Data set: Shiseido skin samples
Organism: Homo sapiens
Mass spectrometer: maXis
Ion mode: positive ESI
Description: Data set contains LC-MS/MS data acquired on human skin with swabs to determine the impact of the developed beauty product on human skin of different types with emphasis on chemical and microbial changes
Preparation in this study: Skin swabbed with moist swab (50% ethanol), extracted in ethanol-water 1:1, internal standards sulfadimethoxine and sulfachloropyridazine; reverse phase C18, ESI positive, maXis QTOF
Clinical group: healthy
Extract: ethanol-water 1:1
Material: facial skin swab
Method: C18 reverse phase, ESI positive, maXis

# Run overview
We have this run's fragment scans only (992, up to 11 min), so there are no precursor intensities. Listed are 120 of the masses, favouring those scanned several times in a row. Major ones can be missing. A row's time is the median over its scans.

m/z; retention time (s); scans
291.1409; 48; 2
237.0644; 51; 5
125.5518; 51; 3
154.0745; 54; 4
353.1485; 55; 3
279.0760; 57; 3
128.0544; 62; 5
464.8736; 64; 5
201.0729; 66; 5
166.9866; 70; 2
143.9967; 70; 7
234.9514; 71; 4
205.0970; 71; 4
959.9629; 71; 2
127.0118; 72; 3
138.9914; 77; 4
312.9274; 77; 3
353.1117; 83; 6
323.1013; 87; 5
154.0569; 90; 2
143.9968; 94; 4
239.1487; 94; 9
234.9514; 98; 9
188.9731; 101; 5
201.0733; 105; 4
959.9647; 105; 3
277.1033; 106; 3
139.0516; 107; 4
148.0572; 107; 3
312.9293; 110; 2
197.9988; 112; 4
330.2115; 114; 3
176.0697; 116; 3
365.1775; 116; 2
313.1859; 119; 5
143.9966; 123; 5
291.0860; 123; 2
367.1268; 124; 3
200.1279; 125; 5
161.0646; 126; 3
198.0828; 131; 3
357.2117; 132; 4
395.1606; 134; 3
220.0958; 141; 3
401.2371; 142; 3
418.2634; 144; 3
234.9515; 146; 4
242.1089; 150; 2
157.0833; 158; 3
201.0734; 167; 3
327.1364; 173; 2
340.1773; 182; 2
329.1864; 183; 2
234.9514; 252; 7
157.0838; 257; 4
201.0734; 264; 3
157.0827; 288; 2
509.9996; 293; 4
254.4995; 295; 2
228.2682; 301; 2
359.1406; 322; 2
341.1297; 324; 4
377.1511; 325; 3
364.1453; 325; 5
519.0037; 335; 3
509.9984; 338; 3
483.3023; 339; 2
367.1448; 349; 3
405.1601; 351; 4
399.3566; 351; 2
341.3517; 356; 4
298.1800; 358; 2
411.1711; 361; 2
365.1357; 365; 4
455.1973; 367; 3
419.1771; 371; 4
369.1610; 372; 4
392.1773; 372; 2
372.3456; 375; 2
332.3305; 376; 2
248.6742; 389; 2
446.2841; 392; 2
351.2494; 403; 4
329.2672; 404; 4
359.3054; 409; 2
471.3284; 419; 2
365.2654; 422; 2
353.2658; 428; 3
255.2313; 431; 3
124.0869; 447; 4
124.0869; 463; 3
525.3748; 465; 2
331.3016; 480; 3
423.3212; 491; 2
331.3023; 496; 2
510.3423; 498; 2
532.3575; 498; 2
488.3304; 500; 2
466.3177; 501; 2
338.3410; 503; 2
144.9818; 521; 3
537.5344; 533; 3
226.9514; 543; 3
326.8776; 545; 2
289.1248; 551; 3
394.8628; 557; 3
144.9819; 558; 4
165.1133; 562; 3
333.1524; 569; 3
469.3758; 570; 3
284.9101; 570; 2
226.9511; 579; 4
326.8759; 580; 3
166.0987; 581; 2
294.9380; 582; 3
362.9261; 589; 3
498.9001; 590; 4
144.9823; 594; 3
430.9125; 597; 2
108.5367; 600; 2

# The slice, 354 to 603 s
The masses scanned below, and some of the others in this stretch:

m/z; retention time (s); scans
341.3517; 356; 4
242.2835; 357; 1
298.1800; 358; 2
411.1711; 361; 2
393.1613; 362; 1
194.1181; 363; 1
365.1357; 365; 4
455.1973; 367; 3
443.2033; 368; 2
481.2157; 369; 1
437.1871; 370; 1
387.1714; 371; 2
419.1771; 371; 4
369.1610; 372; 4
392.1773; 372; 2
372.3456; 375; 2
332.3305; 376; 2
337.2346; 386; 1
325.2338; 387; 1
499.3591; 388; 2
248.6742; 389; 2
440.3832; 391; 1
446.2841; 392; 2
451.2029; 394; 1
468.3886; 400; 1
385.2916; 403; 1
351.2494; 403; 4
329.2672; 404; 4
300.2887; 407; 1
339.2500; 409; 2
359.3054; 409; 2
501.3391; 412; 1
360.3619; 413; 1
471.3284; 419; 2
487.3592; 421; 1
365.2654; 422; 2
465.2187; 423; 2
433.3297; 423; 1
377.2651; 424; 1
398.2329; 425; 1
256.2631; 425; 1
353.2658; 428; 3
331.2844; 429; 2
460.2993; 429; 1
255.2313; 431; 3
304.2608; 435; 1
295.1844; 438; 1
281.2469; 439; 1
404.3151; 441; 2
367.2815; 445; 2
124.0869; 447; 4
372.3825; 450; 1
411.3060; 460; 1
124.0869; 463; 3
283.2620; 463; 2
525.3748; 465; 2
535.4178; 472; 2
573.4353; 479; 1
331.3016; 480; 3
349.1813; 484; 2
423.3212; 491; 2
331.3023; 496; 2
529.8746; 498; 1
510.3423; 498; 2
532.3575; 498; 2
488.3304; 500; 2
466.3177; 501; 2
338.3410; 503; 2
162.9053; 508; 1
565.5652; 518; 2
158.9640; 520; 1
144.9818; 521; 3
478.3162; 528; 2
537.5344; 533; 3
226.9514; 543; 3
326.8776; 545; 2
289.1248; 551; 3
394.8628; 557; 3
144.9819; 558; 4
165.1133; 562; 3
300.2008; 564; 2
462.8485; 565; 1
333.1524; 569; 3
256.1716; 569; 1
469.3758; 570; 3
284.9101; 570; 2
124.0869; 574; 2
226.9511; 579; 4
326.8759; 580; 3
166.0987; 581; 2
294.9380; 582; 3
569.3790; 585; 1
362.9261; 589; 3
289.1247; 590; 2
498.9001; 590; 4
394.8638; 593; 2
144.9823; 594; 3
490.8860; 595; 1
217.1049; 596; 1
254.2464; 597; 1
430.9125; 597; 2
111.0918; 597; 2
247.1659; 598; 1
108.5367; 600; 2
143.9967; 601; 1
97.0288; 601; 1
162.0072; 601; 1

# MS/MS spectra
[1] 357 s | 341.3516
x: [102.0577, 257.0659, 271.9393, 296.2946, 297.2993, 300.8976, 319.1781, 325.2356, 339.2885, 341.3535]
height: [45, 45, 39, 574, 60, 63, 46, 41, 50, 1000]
Likely formula C21H44N2O ([M+H]+, ion C21H45N2O+). This scan alone may not settle the call.
Annotated peaks: 296.2946 C19H38NO+ (loss of C2H7N); 341.3535 precursor
Ranked candidates for C21H44N2O [M+H]+: N-[3-(dimethylamino)propyl]hexadecanamide, CCCCCCCCCCCCCCCC(=O)NCCCN(C)C: 0.36; N-[2-(dimethylamino)ethyl]heptadecanamide, CCCCCCCCCCCCCCCCC(=O)NCCN(C)C: 0.04; something else: 0.60

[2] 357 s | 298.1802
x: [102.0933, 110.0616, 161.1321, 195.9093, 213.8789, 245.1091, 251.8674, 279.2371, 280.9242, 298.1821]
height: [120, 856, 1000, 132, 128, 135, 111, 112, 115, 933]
[M+H]+ of C19H23NO2, probably ibuprofen piconol, CC(C)Cc1ccc(C(C)C(=O)OCc2ccccn2)cc1.
Annotated peaks: 102.0933 C5H12NO+; 110.0616 C6H8NO+ (piece *OCc1ccccn1); 161.1321 C12H17+ (piece *C(C)c1ccc(CC(C)C)cc1); 298.1821 precursor
Ranked candidates for C19H23NO2 [M+H]+: ibuprofen piconol, CC(C)Cc1ccc(C(C)C(=O)OCc2ccccn2)cc1: 0.71; something else: 0.29

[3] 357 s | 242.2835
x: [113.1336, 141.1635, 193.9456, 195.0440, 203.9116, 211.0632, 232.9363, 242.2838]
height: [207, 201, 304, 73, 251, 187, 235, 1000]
Best ion formula, uncertain: C16H36N+.

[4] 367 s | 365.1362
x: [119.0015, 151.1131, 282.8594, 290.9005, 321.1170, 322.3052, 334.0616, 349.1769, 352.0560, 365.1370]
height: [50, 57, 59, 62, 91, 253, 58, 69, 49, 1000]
Ion formula C20H22NaO5+; adduct and structure open. This ion alone may not settle the call.

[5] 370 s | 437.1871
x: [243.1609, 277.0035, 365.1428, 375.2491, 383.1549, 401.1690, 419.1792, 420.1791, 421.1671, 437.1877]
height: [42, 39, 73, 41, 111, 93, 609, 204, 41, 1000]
Mass differences fit H2O to 419.1792, 2 H2O to 401.1690, 3 H2O to 383.1549. No confident formula. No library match.

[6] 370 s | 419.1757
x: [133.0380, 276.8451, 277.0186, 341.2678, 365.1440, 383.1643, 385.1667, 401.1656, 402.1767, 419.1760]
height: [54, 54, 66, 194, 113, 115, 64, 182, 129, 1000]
Mass differences fit H2O to 401.1656, 3 H2O to 365.1440. No confident formula. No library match.

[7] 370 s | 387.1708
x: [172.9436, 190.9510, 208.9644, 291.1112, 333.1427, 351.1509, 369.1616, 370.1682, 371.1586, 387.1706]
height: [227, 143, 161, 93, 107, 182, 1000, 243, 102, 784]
Mass differences fit H2O to 369.1616, 2 H2O to 351.1509. Ranked ion formulas (unconfirmed): C17H28N2O6P+, score 0.11. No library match.

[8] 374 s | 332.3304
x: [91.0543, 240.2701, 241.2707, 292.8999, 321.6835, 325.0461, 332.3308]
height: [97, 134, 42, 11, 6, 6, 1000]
[M]+ of C23H42N: Benzyl-dimethyl-tetradecylammonium, CCCCCCCCCCCCCC[N+](C)(C)Cc1ccccc1, or an isomer much like it. This scan alone may not settle the call.
Annotated peaks: 91.0543 C7H7+; 240.2701 C16H34N+ (loss of C7H8); 332.3308 precursor
Ranked candidates: Benzyl-dimethyl-tetradecylammonium, CCCCCCCCCCCCCC[N+](C)(C)Cc1ccccc1 as [M]+: 0.39; Piptamine(antibiotic), CCCCCCCCCCCCCCCN(C)Cc1ccccc1 as [M+H]+: 0.04; N-benzylhexadecan-1-amine, CCCCCCCCCCCCCCCCNCc1ccccc1 as [M+H]+: 0.03; something else: 0.54

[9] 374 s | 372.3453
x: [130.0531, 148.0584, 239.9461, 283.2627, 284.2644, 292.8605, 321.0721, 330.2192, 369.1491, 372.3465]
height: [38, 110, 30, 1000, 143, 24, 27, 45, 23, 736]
Best ion formula, uncertain: C22H46NO3+. This scan alone may not settle the call.
Annotated peaks: 283.2627 C18H35O2+ (loss of C4H11NO); 372.3465 precursor

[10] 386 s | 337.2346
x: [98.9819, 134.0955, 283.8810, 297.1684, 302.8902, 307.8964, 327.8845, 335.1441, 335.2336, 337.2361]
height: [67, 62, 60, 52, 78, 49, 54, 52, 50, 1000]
Best ion formula, uncertain: C20H33O4+. This scan alone may not settle the call.

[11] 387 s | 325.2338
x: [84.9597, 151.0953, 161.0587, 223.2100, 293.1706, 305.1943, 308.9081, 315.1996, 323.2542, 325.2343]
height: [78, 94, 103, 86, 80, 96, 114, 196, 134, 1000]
Ion formula C17H34NaO4+; adduct and structure open. This ion alone may not settle the call.

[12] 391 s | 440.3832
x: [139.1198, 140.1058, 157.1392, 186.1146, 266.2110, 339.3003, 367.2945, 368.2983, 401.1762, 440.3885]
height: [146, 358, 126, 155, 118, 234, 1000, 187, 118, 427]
Best ion formula, uncertain: C25H50N3O3+.
Annotated peaks: 140.1058 C8H14NO+; 266.2110 C16H28NO2+; 339.3003 C20H39N2O2+; 367.2945 C21H39N2O3+ (loss of C4H11N); 440.3885 precursor
Ranked candidates for C25H49N3O3 [M+H]+: CCCCCCCCCCCC(=O)NC(CCC(=O)NCCCC)C(=O)NCCCC: 0.48; something else: 0.52

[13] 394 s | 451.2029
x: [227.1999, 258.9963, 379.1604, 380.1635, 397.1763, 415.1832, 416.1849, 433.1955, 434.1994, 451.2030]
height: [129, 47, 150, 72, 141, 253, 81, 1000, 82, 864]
Mass differences fit H2O to 433.1955, 2 H2O to 415.1832. Ranked ion formulas (unconfirmed): C17H31N4O10+, score 0.18. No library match.

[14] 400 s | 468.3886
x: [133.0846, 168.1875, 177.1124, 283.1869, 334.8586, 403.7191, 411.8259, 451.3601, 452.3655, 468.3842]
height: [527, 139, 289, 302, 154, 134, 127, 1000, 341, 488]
Ion formula C24H54NO7+; adduct and structure open. This scan alone may not settle the call.

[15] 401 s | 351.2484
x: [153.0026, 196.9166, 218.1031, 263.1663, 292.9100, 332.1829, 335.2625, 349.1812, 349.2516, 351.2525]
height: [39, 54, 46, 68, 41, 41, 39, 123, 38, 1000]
Ion formula C19H36NaO4+; adduct and structure open. This ion alone may not settle the call.

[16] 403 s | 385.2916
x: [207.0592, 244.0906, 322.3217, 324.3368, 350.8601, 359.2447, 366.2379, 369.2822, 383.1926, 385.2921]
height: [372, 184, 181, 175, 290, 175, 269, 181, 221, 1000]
Ion formula C20H42NaO5+; adduct and structure open. This ion alone may not settle the call. Much of the strong signal is not assigned to this ion.

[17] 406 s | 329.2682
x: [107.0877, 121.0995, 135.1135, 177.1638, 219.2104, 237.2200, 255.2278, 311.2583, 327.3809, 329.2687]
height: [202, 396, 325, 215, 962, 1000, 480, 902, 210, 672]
A weak lead: MG 16:1, C19H36O4, [M+H]+.
Annotated peaks: 121.0995 C9H13+; 177.1638 C13H21+; 219.2104 C16H27+; 237.2200 C16H29O+ (loss of C3H8O3); 311.2583 C19H35O3+ (loss of H2O); 329.2687 precursor

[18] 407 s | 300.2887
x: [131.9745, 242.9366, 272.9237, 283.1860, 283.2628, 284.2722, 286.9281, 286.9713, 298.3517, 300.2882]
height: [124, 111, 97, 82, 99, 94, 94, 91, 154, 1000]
Best ion formula, uncertain: C18H38NO2+. This scan alone may not settle the call.

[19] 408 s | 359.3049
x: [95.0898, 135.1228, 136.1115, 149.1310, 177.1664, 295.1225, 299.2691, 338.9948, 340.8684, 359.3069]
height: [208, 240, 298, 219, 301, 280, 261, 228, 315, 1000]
Ion formula C23H39N2O+; adduct and structure open. This scan alone may not settle the call. Much of the strong signal is not assigned to this ion.

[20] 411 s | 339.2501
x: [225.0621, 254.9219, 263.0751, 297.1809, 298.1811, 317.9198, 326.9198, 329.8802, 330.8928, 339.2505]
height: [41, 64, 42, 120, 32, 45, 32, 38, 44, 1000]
Best ion formula, uncertain: C18H36NaO4+.

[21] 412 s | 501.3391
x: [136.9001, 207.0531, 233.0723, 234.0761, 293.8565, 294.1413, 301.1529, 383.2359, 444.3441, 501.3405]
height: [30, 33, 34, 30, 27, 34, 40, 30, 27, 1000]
Ion formula C25H50NaO8+; adduct and structure open. This ion alone may not settle the call.

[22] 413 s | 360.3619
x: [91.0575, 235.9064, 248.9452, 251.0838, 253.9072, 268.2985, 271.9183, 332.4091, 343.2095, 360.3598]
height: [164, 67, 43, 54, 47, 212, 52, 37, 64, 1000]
[M]+ of C25H46N; probably Cetalkonium, CCCCCCCCCCCCCCCC[N+](C)(C)Cc1ccccc1 or a near isomer.

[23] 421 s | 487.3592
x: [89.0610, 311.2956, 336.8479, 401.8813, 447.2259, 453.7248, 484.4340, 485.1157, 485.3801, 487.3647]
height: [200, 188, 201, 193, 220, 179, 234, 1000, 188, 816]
Best ion formula, uncertain: C25H52NaO7+. This ion alone may not settle the call. Much of the strong signal is not assigned to this ion.

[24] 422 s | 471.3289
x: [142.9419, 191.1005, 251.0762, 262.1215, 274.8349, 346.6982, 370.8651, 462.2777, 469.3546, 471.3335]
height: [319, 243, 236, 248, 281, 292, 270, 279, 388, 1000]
Ion formula C24H48NaO7+; adduct and structure open. This ion alone may not settle the call. Much of the strong signal is not assigned to this ion.

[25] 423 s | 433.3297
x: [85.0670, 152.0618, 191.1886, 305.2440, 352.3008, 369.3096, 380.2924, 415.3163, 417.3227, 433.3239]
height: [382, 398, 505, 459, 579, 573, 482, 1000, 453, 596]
Mass differences fit H2O to 415.3163. No confident formula. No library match.

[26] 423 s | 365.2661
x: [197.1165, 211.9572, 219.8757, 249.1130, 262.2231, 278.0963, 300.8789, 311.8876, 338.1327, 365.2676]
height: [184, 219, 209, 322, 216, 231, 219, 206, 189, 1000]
Best ion formula, uncertain: C20H38NaO4+. This ion alone may not settle the call. Much of the strong signal is not assigned to this ion.

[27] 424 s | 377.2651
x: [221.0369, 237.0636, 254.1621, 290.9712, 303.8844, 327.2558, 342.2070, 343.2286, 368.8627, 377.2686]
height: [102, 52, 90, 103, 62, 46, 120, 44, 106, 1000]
Ion formula C21H38NaO4+; adduct and structure open. This ion alone may not settle the call.

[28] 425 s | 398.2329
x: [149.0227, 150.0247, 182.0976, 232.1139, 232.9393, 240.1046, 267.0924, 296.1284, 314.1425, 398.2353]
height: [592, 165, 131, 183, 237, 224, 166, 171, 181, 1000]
Tentatively Diethylamino hydroxybenzoyl hexyl benzoate, CCCCCCOC(=O)c1ccccc1C(=O)c1ccc(N(CC)CC)cc1O (C24H31NO4, [M+H]+).

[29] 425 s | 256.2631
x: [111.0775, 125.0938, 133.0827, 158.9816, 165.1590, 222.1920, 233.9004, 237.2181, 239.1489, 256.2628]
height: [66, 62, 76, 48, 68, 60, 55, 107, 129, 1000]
Best ion formula, uncertain: C16H34NO+. This scan alone may not settle the call.

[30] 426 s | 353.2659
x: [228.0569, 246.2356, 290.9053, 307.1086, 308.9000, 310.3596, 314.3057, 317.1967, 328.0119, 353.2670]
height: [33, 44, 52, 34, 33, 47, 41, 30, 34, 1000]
Ion formula C19H38NaO4+; adduct and structure open. This ion alone may not settle the call.

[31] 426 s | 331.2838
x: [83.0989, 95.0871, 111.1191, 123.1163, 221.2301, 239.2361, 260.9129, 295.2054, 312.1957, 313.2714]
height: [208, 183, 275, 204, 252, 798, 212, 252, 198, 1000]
A weak lead: MG 16:0, C19H38O4, [M+H]+.
Annotated peaks: 95.0871 C7H11+; 123.1163 C9H15+; 239.2361 C16H31O+ (loss of C3H8O3); 313.2714 C19H37O3+ (loss of H2O)

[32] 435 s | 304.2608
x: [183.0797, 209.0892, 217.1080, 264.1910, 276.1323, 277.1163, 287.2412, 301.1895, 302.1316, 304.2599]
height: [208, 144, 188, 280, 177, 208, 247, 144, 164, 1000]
Best ion formula, uncertain: C18H35NNaO+. This ion alone may not settle the call.

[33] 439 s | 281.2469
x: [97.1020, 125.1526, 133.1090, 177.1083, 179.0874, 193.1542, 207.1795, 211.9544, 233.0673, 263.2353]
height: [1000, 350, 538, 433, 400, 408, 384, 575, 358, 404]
Best ion formula, uncertain: C18H33O2+. Much of the strong signal is not assigned to this ion.

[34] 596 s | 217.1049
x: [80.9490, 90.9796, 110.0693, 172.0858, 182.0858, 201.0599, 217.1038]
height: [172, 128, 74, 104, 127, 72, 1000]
Likely inorganic or metal-containing ion. This scan alone may not settle the call.

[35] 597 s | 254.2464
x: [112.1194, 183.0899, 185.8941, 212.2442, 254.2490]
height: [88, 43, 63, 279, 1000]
Best ion formula, uncertain: C16H32NO+. This scan alone may not settle the call.

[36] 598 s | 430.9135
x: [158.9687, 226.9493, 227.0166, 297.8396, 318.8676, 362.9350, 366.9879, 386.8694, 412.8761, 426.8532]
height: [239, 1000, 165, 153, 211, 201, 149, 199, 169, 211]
Likely salt cluster ion. This scan alone may not settle the call.

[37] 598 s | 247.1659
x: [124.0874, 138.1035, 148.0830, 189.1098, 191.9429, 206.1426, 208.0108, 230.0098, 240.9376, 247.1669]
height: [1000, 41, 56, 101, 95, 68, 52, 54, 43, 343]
Best ion formula, uncertain: C12H19N6+. This scan alone may not settle the call.
Annotated peaks: 124.0874 C6H10N3+; 138.1035 C7H12N3+; 206.1426 C10H16N5+ (loss of C2H3N); 247.1669 precursor

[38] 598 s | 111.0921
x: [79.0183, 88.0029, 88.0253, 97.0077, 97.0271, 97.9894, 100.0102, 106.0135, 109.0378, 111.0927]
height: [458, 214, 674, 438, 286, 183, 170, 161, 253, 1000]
Best ion formula, uncertain: C6H11N2+. This scan alone may not settle the call. Much of the strong signal is not assigned to this ion.

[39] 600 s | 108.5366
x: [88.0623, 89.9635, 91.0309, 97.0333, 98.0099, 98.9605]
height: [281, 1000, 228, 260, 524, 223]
Likely inorganic or metal-containing ion. This scan alone may not settle the call.

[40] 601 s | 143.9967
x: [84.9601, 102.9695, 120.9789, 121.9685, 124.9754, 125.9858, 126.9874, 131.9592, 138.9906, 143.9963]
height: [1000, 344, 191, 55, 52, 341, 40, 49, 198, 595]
Likely inorganic or metal-containing ion.

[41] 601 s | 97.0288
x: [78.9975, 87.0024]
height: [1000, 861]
Best ion formula, uncertain: C5H5O2+. This scan alone may not settle the call.

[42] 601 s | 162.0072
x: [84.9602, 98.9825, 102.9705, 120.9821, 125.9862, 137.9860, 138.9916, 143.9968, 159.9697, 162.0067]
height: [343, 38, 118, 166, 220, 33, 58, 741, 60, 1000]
Likely inorganic or metal-containing ion.

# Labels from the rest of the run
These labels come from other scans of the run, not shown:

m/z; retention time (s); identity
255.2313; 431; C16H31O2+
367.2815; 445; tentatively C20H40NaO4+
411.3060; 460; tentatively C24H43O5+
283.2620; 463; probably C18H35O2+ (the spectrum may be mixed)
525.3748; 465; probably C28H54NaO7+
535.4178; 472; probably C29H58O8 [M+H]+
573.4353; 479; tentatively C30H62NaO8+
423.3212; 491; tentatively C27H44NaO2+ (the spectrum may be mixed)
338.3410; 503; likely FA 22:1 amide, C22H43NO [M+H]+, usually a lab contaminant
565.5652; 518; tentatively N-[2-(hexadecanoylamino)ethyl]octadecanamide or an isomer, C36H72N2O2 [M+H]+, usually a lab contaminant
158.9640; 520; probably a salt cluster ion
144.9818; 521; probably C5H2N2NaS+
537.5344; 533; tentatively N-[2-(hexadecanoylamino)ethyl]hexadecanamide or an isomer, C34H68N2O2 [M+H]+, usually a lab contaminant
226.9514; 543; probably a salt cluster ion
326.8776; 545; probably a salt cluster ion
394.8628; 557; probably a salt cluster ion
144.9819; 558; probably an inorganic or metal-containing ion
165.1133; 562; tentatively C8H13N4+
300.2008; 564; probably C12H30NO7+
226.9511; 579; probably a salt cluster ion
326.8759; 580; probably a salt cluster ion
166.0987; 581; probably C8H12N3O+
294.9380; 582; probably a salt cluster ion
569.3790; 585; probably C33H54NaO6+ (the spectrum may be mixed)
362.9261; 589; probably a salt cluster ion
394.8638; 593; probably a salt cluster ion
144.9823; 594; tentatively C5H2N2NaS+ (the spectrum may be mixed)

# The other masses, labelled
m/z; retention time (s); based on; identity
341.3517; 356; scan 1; probably C21H44N2O [M+H]+
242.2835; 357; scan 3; tentatively C16H36N+
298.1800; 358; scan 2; likely ibuprofen piconol, C19H23NO2 [M+H]+
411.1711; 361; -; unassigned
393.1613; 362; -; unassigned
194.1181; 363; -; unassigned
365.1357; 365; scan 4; probably C20H22NaO5+
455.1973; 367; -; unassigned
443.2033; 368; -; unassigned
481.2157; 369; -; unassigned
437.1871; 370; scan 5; unassigned
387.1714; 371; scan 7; unassigned
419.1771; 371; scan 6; unassigned
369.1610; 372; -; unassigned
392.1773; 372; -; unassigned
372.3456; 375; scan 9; tentatively C22H46NO3+
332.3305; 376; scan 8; likely Benzyl-dimethyl-tetradecylammonium or an isomer, C23H42N [M]+, usually a lab contaminant
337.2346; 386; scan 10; tentatively C20H33O4+
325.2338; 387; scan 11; probably C17H34NaO4+
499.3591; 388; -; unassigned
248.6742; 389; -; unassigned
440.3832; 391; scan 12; tentatively C25H50N3O3+
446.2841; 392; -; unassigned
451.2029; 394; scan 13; unassigned
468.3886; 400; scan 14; probably C24H54NO7+
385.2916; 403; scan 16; probably C20H42NaO5+ (the spectrum may be mixed)
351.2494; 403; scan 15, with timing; probably [M+Na]+ of the molecule that gives 329.2672 (tentatively MG 16:1)
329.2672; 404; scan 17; tentatively MG 16:1, C19H36O4 [M+H]+
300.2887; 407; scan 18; tentatively C18H38NO2+
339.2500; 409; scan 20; tentatively C18H36NaO4+
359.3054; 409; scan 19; probably C23H39N2O+ (the spectrum may be mixed)
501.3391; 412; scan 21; probably C25H50NaO8+
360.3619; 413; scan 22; likely Cetalkonium or an isomer, C25H46N [M]+, usually a lab contaminant
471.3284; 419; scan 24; probably C24H48NaO7+ (the spectrum may be mixed)
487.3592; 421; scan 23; tentatively C25H52NaO7+ (the spectrum may be mixed)
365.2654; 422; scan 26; tentatively C20H38NaO4+ (the spectrum may be mixed)
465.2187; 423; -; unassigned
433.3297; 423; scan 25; unassigned
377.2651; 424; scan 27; probably C21H38NaO4+
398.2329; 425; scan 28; tentatively Diethylamino hydroxybenzoyl hexyl benzoate, C24H31NO4 [M+H]+
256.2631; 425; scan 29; tentatively C16H34NO+
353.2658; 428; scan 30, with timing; probably [M+Na]+ of the molecule that gives 331.2844 (tentatively MG 16:0)
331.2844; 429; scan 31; tentatively MG 16:0, C19H38O4 [M+H]+
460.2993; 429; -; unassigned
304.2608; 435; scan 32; tentatively C18H35NNaO+
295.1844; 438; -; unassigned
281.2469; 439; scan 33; tentatively C18H33O2+ (the spectrum may be mixed)
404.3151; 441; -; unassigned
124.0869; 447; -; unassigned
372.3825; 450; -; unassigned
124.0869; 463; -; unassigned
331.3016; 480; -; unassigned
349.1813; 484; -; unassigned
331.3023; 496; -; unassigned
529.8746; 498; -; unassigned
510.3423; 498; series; probably an ethoxylated polymer, in a series 44.026 Da apart in neutral mass
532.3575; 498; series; probably an ethoxylated polymer, in a series 44.026 Da apart in neutral mass
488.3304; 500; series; probably an ethoxylated polymer, in a series 44.026 Da apart in neutral mass
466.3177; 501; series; probably an ethoxylated polymer, in a series 44.026 Da apart in neutral mass
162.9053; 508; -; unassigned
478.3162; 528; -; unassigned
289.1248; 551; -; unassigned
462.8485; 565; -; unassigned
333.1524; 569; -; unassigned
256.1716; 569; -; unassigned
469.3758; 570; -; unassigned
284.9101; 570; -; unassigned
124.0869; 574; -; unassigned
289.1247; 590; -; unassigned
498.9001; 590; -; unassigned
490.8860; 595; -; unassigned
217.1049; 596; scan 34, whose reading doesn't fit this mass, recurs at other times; unassigned (perhaps background, or a peak's tail)
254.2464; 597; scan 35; tentatively C16H32NO+
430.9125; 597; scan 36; probably a salt cluster ion
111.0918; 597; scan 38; tentatively C6H11N2+ (the spectrum may be mixed)
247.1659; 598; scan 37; tentatively C12H19N6+
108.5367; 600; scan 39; probably an inorganic or metal-containing ion
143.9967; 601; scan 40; probably an inorganic or metal-containing ion
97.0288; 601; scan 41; tentatively C5H5O2+
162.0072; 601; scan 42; probably an inorganic or metal-containing ion

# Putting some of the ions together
- At 404 s, 2 masses probably come from one molecule, tentatively MG 16:1 (C19H36O4): 329.2672 [M+H]+ and 351.2494 [M+Na]+.
- At 429 s, 2 masses probably come from one molecule, tentatively MG 16:0 (C19H38O4): 331.2844 [M+H]+ and 353.2658 [M+Na]+.